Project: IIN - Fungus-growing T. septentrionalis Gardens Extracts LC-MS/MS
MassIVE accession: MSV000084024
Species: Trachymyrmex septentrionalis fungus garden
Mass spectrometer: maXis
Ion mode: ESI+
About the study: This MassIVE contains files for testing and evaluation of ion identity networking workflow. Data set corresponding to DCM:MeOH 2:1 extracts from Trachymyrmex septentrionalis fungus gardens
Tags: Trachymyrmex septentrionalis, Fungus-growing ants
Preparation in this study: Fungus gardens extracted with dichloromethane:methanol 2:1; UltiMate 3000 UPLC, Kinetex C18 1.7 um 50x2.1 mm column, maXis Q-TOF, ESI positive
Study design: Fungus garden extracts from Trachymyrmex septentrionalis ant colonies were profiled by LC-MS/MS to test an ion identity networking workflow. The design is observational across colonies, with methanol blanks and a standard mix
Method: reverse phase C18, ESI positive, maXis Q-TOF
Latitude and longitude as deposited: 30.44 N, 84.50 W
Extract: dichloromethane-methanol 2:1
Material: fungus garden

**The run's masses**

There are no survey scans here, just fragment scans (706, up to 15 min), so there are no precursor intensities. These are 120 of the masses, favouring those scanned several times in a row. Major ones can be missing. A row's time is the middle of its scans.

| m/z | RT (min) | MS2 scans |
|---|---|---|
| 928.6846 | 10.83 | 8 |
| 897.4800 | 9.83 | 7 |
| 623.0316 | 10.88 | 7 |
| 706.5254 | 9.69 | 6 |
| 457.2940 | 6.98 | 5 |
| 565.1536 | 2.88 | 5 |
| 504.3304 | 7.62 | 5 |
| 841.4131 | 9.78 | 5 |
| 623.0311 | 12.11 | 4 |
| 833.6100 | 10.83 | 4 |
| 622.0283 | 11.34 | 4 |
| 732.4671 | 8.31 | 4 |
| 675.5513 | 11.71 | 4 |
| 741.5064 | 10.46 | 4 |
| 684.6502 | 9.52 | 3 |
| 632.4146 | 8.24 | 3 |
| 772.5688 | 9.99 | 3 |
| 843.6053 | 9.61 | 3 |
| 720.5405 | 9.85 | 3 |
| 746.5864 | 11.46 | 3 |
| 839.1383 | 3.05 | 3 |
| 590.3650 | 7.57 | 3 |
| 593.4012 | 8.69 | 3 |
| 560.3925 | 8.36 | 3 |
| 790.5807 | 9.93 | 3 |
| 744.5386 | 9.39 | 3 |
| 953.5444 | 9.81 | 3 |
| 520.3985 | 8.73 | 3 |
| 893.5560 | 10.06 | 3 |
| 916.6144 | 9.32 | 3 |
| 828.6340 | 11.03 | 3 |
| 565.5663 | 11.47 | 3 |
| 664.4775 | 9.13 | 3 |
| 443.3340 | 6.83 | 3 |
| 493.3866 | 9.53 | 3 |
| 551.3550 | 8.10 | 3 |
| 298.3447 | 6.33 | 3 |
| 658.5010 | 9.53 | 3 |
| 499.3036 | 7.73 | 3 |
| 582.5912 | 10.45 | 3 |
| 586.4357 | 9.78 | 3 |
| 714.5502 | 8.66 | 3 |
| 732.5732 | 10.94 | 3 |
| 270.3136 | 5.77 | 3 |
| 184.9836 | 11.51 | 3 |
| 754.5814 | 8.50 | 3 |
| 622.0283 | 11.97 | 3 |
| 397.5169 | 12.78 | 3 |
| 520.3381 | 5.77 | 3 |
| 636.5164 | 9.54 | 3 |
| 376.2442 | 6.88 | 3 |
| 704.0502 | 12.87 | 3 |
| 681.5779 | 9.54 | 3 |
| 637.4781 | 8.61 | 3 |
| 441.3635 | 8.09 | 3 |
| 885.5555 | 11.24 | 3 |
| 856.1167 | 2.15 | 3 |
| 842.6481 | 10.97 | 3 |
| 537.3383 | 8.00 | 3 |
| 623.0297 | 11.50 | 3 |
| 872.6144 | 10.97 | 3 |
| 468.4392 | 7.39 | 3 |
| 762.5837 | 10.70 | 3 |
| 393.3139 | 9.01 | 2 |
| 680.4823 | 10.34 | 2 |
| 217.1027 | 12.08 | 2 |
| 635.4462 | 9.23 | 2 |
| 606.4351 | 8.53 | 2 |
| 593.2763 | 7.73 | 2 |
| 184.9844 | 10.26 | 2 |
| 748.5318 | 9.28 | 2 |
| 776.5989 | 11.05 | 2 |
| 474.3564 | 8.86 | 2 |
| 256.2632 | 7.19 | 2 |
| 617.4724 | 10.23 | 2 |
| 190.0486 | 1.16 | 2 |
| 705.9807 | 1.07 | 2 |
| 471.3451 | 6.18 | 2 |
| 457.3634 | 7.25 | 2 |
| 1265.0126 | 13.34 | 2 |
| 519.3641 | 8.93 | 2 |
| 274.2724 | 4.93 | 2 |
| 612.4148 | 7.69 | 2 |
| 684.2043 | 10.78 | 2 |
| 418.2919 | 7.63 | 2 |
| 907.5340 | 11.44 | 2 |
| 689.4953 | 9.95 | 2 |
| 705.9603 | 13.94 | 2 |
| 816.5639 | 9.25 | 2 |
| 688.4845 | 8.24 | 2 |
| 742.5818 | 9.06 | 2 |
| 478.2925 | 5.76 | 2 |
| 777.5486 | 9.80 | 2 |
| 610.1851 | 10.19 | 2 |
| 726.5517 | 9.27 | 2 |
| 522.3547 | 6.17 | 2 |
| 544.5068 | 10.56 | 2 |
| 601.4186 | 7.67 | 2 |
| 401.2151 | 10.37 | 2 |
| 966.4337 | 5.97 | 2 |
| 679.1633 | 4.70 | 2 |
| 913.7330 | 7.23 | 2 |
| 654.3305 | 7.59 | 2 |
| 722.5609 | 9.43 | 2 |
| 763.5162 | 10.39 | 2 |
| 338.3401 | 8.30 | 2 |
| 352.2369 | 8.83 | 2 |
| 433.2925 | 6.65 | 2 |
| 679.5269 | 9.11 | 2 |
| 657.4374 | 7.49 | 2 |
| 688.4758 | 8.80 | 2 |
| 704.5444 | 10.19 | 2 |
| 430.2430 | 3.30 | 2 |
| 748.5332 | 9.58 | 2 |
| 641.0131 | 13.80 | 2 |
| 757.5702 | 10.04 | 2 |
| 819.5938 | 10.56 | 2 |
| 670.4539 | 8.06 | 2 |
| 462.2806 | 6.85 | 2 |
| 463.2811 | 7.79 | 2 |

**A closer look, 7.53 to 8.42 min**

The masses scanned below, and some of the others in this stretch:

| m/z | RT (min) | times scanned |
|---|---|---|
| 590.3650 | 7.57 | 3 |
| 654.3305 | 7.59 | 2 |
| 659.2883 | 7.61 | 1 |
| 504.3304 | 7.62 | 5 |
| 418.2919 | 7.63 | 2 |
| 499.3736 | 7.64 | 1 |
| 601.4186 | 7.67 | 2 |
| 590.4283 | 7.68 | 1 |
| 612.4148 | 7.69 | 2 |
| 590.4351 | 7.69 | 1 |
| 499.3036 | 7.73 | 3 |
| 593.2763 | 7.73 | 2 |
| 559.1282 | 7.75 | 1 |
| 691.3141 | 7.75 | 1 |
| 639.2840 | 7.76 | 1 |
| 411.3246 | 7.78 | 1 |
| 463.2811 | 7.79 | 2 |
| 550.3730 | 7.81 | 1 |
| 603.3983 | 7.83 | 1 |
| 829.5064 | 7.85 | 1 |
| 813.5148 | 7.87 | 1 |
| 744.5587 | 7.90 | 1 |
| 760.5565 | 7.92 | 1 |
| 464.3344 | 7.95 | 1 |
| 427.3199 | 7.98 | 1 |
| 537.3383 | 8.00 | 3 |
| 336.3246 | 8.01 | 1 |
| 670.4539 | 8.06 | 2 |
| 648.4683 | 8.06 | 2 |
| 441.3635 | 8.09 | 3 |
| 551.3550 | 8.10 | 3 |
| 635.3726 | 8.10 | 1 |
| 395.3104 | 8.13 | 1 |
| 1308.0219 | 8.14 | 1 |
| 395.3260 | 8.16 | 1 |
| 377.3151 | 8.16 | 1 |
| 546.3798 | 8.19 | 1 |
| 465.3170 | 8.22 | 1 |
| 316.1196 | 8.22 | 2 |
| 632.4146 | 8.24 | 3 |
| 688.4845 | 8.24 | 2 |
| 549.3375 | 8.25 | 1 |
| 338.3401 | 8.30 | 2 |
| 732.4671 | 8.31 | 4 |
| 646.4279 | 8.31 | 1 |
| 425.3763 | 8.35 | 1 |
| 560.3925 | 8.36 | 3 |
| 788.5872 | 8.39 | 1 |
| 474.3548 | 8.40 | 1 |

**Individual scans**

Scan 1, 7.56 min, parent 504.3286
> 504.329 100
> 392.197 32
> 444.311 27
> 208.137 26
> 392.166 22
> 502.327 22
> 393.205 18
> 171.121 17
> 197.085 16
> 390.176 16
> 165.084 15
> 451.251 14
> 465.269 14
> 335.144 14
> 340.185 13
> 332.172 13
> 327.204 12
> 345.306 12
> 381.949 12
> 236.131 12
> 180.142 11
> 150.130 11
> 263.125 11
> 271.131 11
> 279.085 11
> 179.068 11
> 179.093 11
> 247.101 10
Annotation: The ion is C27H47NNaO6+. A better scan would help confirm this.

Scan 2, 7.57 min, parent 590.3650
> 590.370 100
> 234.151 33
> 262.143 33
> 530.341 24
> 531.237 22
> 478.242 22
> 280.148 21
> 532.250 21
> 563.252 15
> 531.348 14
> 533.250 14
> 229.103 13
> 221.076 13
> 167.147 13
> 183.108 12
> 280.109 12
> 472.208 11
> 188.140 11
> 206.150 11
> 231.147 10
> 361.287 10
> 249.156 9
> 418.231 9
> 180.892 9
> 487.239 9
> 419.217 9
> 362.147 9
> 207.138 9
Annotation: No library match. Formula: undetermined. Neutral losses: C2H4O2 to 530.341.

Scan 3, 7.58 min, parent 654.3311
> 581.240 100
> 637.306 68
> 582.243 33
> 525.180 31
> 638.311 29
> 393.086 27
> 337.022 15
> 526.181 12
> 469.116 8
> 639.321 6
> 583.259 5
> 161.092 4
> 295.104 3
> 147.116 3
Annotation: Tentative composition C33H54NO8P2+. This spectrum alone may not be enough to confirm it.
Structure candidates for C33H50O8P2 [M+NH4]+, most likely first:
- CC(C)(C)c1ccc(OP2(=O)OCC3(CO2)COP(=O)(Oc2ccc(C(C)(C)C)cc2C(C)(C)C)OC3)c(C(C)(C)C)c1 (30%)
- not listed (70%)
Annotated peaks:
- 637.306 = C33H51O8P2+ loss of NH3
- 583.259 = C29H45O8P2+ loss of C4H9N
- 581.240 = C29H43O8P2+ loss of C4H11N
- 525.180 = C25H35O8P2+ loss of C8H19N
- 469.116 = C21H27O8P2+ loss of C12H27N
- 393.086 = C15H23O8P2+

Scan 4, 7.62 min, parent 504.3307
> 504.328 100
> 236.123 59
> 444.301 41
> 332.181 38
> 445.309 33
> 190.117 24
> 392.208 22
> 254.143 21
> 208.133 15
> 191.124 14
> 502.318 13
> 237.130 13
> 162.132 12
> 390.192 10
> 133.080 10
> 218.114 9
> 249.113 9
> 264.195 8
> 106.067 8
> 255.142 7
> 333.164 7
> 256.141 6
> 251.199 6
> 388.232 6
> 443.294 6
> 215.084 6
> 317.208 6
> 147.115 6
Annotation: The ion is C27H47NNaO6+. A better scan would help confirm this.

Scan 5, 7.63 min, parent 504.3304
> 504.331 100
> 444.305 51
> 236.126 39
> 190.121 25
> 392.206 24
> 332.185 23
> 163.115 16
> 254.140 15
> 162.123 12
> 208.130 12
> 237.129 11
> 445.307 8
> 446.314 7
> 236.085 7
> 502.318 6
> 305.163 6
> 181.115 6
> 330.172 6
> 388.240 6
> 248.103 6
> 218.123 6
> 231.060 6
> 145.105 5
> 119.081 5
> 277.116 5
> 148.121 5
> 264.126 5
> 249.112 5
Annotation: Tentative composition C27H47NNaO6+.
Annotated peaks:
- 504.331 = precursor
- 444.305 = C25H43NNaO4+ loss of C2H4O2
- 392.206 = C19H31NNaO6+ loss of C8H16
- 332.185 = C17H27NNaO4+ loss of C10H20O2
- 254.140 = C13H20NO4+
- 249.112 = C14H17O4+
- 208.130 = C10H19NNaO2+
- 190.121 = C10H17NNaO+

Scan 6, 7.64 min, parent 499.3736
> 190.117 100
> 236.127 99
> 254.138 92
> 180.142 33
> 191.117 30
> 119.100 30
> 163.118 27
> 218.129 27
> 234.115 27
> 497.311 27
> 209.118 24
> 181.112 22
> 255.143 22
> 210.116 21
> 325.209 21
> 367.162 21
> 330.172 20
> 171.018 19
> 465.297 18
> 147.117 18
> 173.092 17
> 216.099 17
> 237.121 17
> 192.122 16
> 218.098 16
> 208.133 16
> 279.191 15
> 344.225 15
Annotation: Tentative composition C27H51N2O6+. Another ion of the same compound would help confirm this.

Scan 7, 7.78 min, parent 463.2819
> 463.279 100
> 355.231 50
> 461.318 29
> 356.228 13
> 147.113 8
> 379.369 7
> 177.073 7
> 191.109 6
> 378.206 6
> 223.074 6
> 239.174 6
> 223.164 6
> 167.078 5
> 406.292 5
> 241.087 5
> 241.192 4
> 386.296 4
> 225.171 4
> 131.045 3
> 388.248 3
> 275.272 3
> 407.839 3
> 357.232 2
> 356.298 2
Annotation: Tentative composition C28H40NaO4+. A better scan would help confirm this.

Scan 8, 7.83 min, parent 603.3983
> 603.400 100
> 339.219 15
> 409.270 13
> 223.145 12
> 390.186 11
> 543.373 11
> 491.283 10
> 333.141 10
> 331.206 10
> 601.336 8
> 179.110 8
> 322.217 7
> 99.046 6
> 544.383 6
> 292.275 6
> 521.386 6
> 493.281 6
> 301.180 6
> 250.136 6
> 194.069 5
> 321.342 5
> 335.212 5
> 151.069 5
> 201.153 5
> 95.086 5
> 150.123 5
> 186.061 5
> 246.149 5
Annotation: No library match. Formula: undetermined. Low-mass fragments fit 150.123 C5H16N3O2+, 95.086 C7H11+.

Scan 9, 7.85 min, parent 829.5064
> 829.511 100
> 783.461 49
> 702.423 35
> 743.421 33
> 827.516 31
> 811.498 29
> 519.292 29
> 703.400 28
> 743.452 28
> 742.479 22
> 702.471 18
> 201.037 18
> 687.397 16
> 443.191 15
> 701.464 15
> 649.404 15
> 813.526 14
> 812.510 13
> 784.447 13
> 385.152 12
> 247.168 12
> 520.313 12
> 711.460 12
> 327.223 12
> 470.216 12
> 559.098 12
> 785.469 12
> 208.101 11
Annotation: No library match. Formula: undetermined. Neutral losses: H2O to 811.498, C2H7N to 784.447, C2H6O to 783.461.

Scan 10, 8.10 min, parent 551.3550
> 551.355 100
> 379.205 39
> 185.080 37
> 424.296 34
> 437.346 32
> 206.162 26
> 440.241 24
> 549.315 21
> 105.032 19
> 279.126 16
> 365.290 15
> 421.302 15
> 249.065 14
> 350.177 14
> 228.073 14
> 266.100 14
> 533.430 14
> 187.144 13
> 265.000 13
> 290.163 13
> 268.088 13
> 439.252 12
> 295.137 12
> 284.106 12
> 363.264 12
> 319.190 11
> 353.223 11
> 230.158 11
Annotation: Tentative composition C29H52NaO8+. A better scan would help confirm this.

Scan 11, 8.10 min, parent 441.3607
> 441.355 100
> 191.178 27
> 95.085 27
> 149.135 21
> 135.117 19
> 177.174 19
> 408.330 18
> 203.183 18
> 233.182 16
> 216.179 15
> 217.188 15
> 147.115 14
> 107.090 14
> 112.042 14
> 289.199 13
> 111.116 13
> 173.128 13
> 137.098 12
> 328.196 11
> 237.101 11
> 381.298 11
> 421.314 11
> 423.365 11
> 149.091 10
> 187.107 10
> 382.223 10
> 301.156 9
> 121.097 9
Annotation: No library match. Formula: undetermined. Low-mass fragments fit 149.091 C5H13N2O3+, 135.117 C10H15+, 111.116 C8H15+.

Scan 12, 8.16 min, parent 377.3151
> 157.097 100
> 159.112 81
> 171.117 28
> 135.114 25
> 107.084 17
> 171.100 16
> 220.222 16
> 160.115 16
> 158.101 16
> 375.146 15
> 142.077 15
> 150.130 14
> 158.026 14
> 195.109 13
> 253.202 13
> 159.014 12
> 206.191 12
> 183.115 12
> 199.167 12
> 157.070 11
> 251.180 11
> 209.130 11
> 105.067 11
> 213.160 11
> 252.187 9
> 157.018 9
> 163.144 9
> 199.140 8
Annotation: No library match. Formula candidates: C23H41N2O2+ 0.31. Low-mass fragments fit 171.117 C13H15+.

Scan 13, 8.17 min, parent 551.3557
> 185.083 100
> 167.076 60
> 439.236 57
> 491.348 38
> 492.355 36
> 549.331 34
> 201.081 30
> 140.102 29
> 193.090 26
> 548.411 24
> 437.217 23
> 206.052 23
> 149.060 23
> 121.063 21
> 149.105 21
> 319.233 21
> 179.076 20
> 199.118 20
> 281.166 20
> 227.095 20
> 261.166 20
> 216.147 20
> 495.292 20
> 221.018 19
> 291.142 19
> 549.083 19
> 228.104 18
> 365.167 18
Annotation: Tentative composition C29H52NaO8+. A better scan would help confirm this.

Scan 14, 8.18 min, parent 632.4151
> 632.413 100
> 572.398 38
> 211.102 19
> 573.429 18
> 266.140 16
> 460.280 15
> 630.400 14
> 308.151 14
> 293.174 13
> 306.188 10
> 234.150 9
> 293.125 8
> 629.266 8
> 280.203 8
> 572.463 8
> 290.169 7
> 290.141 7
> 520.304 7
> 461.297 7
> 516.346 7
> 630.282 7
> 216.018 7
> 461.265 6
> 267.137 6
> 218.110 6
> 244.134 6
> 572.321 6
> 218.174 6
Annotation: Tentative composition C36H58NO8+.
Annotated peaks:
- 632.413 = precursor
- 572.398 = C34H54NO6+ loss of C2H4O2
- 516.346 = C34H46NO3+
- 308.151 = C16H22NO5+
- 306.188 = C14H28NO6+
- 293.174 = C17H25O4+
- 293.125 = C12H21O8+
- 290.141 = C16H20NO4+
- 267.137 = C18H19O2+
- 266.140 = C14H20NO4+
- 244.134 = C15H18NO2+
- 234.150 = C14H20NO2+
- 218.174 = C11H24NO3+

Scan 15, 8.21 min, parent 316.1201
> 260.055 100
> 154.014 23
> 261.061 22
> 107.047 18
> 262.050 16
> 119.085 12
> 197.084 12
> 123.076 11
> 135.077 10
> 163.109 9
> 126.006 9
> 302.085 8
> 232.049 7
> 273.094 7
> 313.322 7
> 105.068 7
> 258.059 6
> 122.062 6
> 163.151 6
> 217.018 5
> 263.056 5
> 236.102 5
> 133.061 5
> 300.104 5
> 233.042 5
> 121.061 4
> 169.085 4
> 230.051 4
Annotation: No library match. Formula: undetermined. Low-mass fragments fit 154.014 C6H4NO4+, 119.085 C9H11+.

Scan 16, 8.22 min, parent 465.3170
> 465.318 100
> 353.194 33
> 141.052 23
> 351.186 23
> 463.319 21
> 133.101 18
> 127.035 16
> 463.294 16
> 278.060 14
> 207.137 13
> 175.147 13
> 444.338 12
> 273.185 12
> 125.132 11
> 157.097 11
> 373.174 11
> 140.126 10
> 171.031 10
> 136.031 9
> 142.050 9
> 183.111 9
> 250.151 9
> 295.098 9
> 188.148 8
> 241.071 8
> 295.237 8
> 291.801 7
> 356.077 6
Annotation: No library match. Formula: undetermined. Low-mass fragments fit 142.050 C6H8NO3+, 133.101 C10H13+, 125.132 C9H17+.

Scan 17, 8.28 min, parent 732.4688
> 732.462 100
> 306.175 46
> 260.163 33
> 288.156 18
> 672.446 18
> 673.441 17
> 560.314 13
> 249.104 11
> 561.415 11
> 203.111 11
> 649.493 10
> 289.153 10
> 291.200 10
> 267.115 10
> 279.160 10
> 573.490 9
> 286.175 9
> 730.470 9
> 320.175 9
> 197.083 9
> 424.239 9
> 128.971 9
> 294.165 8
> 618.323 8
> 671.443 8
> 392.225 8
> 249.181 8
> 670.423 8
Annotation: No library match. Formula: undetermined. Neutral losses: C2H4O2 to 672.446.

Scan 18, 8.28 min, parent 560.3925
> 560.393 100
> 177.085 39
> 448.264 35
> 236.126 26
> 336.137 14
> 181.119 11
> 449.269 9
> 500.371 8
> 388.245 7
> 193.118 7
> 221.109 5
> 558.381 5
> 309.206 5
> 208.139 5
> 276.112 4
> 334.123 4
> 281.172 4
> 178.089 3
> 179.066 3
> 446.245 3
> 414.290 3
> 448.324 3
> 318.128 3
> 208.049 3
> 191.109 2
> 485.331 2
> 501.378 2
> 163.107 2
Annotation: C31H55NNaO6+; most likely C31H55NO6 as [M+Na]+. No structure assigned. A better scan would help confirm this.
Annotated peaks:
- 560.393 = precursor
- 500.371 = C29H51NNaO4+ loss of C2H4O2
- 448.264 = C23H39NNaO6+ loss of C8H16
- 388.245 = C21H35NNaO4+ loss of C10H20O2
- 318.128 = C15H21NNaO5+
- 236.126 = C11H19NNaO3+
- 181.119 = C9H18NaO2+

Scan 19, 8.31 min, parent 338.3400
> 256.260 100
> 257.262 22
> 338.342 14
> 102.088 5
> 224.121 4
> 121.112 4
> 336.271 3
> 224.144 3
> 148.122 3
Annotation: The ion is C22H44NO+. A better scan would help confirm this. Much of the strong signal is not assigned to this ion.

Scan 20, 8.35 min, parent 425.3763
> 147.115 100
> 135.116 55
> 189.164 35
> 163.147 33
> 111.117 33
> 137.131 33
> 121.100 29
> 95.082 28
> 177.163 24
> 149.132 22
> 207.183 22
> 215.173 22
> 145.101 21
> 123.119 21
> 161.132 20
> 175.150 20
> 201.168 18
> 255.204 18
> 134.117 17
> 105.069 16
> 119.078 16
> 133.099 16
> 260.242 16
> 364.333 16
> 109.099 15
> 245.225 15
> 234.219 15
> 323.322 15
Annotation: The ion is C30H49O+. Much of the strong signal is not assigned to this ion.

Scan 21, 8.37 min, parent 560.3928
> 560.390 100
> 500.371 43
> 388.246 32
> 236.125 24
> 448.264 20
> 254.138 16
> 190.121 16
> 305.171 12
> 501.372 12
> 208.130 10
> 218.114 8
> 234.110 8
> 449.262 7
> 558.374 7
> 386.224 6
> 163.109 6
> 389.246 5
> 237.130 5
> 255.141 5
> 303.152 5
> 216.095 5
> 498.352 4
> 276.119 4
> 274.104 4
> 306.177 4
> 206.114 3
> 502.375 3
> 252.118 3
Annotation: C31H55NNaO6+; most likely C31H55NO6 as [M+Na]+. No structure assigned.
Annotated peaks:
- 560.390 = precursor
- 500.371 = C29H51NNaO4+ loss of C2H4O2
- 498.352 = C29H49NNaO4+ loss of C2H6O2
- 448.264 = C23H39NNaO6+ loss of C8H16
- 388.246 = C21H35NNaO4+ loss of C10H20O2
- 305.171 = C16H26NaO4+
- 276.119 = C13H19NNaO4+
- 274.104 = C13H17NNaO4+
- 252.118 = C11H19NNaO4+
- 236.125 = C11H19NNaO3+
- 234.110 = C11H17NNaO3+
- 218.114 = C11H17NNaO2+
- 208.130 = C10H19NNaO2+
- 206.114 = C10H17NNaO2+
- 163.109 = C9H16NaO+

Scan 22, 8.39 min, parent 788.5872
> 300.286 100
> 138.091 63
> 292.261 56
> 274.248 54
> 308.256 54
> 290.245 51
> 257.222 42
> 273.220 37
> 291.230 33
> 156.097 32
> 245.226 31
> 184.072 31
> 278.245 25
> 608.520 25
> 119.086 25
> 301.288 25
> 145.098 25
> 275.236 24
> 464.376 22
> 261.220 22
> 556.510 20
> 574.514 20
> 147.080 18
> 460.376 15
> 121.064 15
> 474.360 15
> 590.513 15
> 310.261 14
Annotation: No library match. Formula: undetermined. Neutral losses: C6H12O6 to 608.520. Low-mass fragments fit 119.086 C9H11+.

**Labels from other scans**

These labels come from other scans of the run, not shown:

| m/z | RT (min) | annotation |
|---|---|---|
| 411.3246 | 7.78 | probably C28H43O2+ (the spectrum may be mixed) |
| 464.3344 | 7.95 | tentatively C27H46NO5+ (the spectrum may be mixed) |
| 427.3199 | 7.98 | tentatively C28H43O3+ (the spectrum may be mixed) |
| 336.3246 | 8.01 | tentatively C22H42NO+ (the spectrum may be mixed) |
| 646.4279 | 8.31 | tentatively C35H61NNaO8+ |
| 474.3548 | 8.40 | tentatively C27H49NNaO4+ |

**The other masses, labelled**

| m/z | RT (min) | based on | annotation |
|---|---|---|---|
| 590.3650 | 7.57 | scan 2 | not assigned |
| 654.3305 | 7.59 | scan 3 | tentatively C33H54NO8P2+ |
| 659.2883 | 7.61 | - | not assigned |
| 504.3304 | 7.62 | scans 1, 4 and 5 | probably C27H47NNaO6+ |
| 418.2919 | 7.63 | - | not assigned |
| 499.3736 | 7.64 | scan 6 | tentatively C27H51N2O6+ |
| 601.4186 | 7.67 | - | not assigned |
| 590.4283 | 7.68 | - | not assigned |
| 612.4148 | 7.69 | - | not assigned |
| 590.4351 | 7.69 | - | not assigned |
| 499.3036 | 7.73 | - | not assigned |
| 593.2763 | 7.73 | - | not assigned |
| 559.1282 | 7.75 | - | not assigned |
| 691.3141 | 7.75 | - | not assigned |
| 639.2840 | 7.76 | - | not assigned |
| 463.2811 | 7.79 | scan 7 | tentatively C28H40NaO4+ |
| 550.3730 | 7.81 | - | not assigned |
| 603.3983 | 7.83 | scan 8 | not assigned |
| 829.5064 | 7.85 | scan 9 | not assigned |
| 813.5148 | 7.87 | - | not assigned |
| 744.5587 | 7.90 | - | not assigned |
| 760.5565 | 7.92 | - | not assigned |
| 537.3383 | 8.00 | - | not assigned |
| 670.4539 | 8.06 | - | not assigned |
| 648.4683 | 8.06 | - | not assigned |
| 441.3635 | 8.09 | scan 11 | not assigned |
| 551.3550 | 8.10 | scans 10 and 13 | tentatively C29H52NaO8+ |
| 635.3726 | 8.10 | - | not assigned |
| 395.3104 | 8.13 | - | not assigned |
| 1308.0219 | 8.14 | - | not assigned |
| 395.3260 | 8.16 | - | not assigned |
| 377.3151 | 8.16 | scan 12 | not assigned |
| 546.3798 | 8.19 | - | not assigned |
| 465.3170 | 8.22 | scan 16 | not assigned |
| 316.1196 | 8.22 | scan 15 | not assigned |
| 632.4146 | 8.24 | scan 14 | tentatively C36H58NO8+ |
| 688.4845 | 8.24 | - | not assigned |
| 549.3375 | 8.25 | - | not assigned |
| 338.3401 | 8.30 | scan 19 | probably C22H44NO+ (the spectrum may be mixed) |
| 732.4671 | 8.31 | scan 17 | not assigned |
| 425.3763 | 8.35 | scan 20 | probably C30H49O+ (the spectrum may be mixed) |
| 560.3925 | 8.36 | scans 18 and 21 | probably C31H55NO6 [M+Na]+ |
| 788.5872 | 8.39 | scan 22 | not assigned |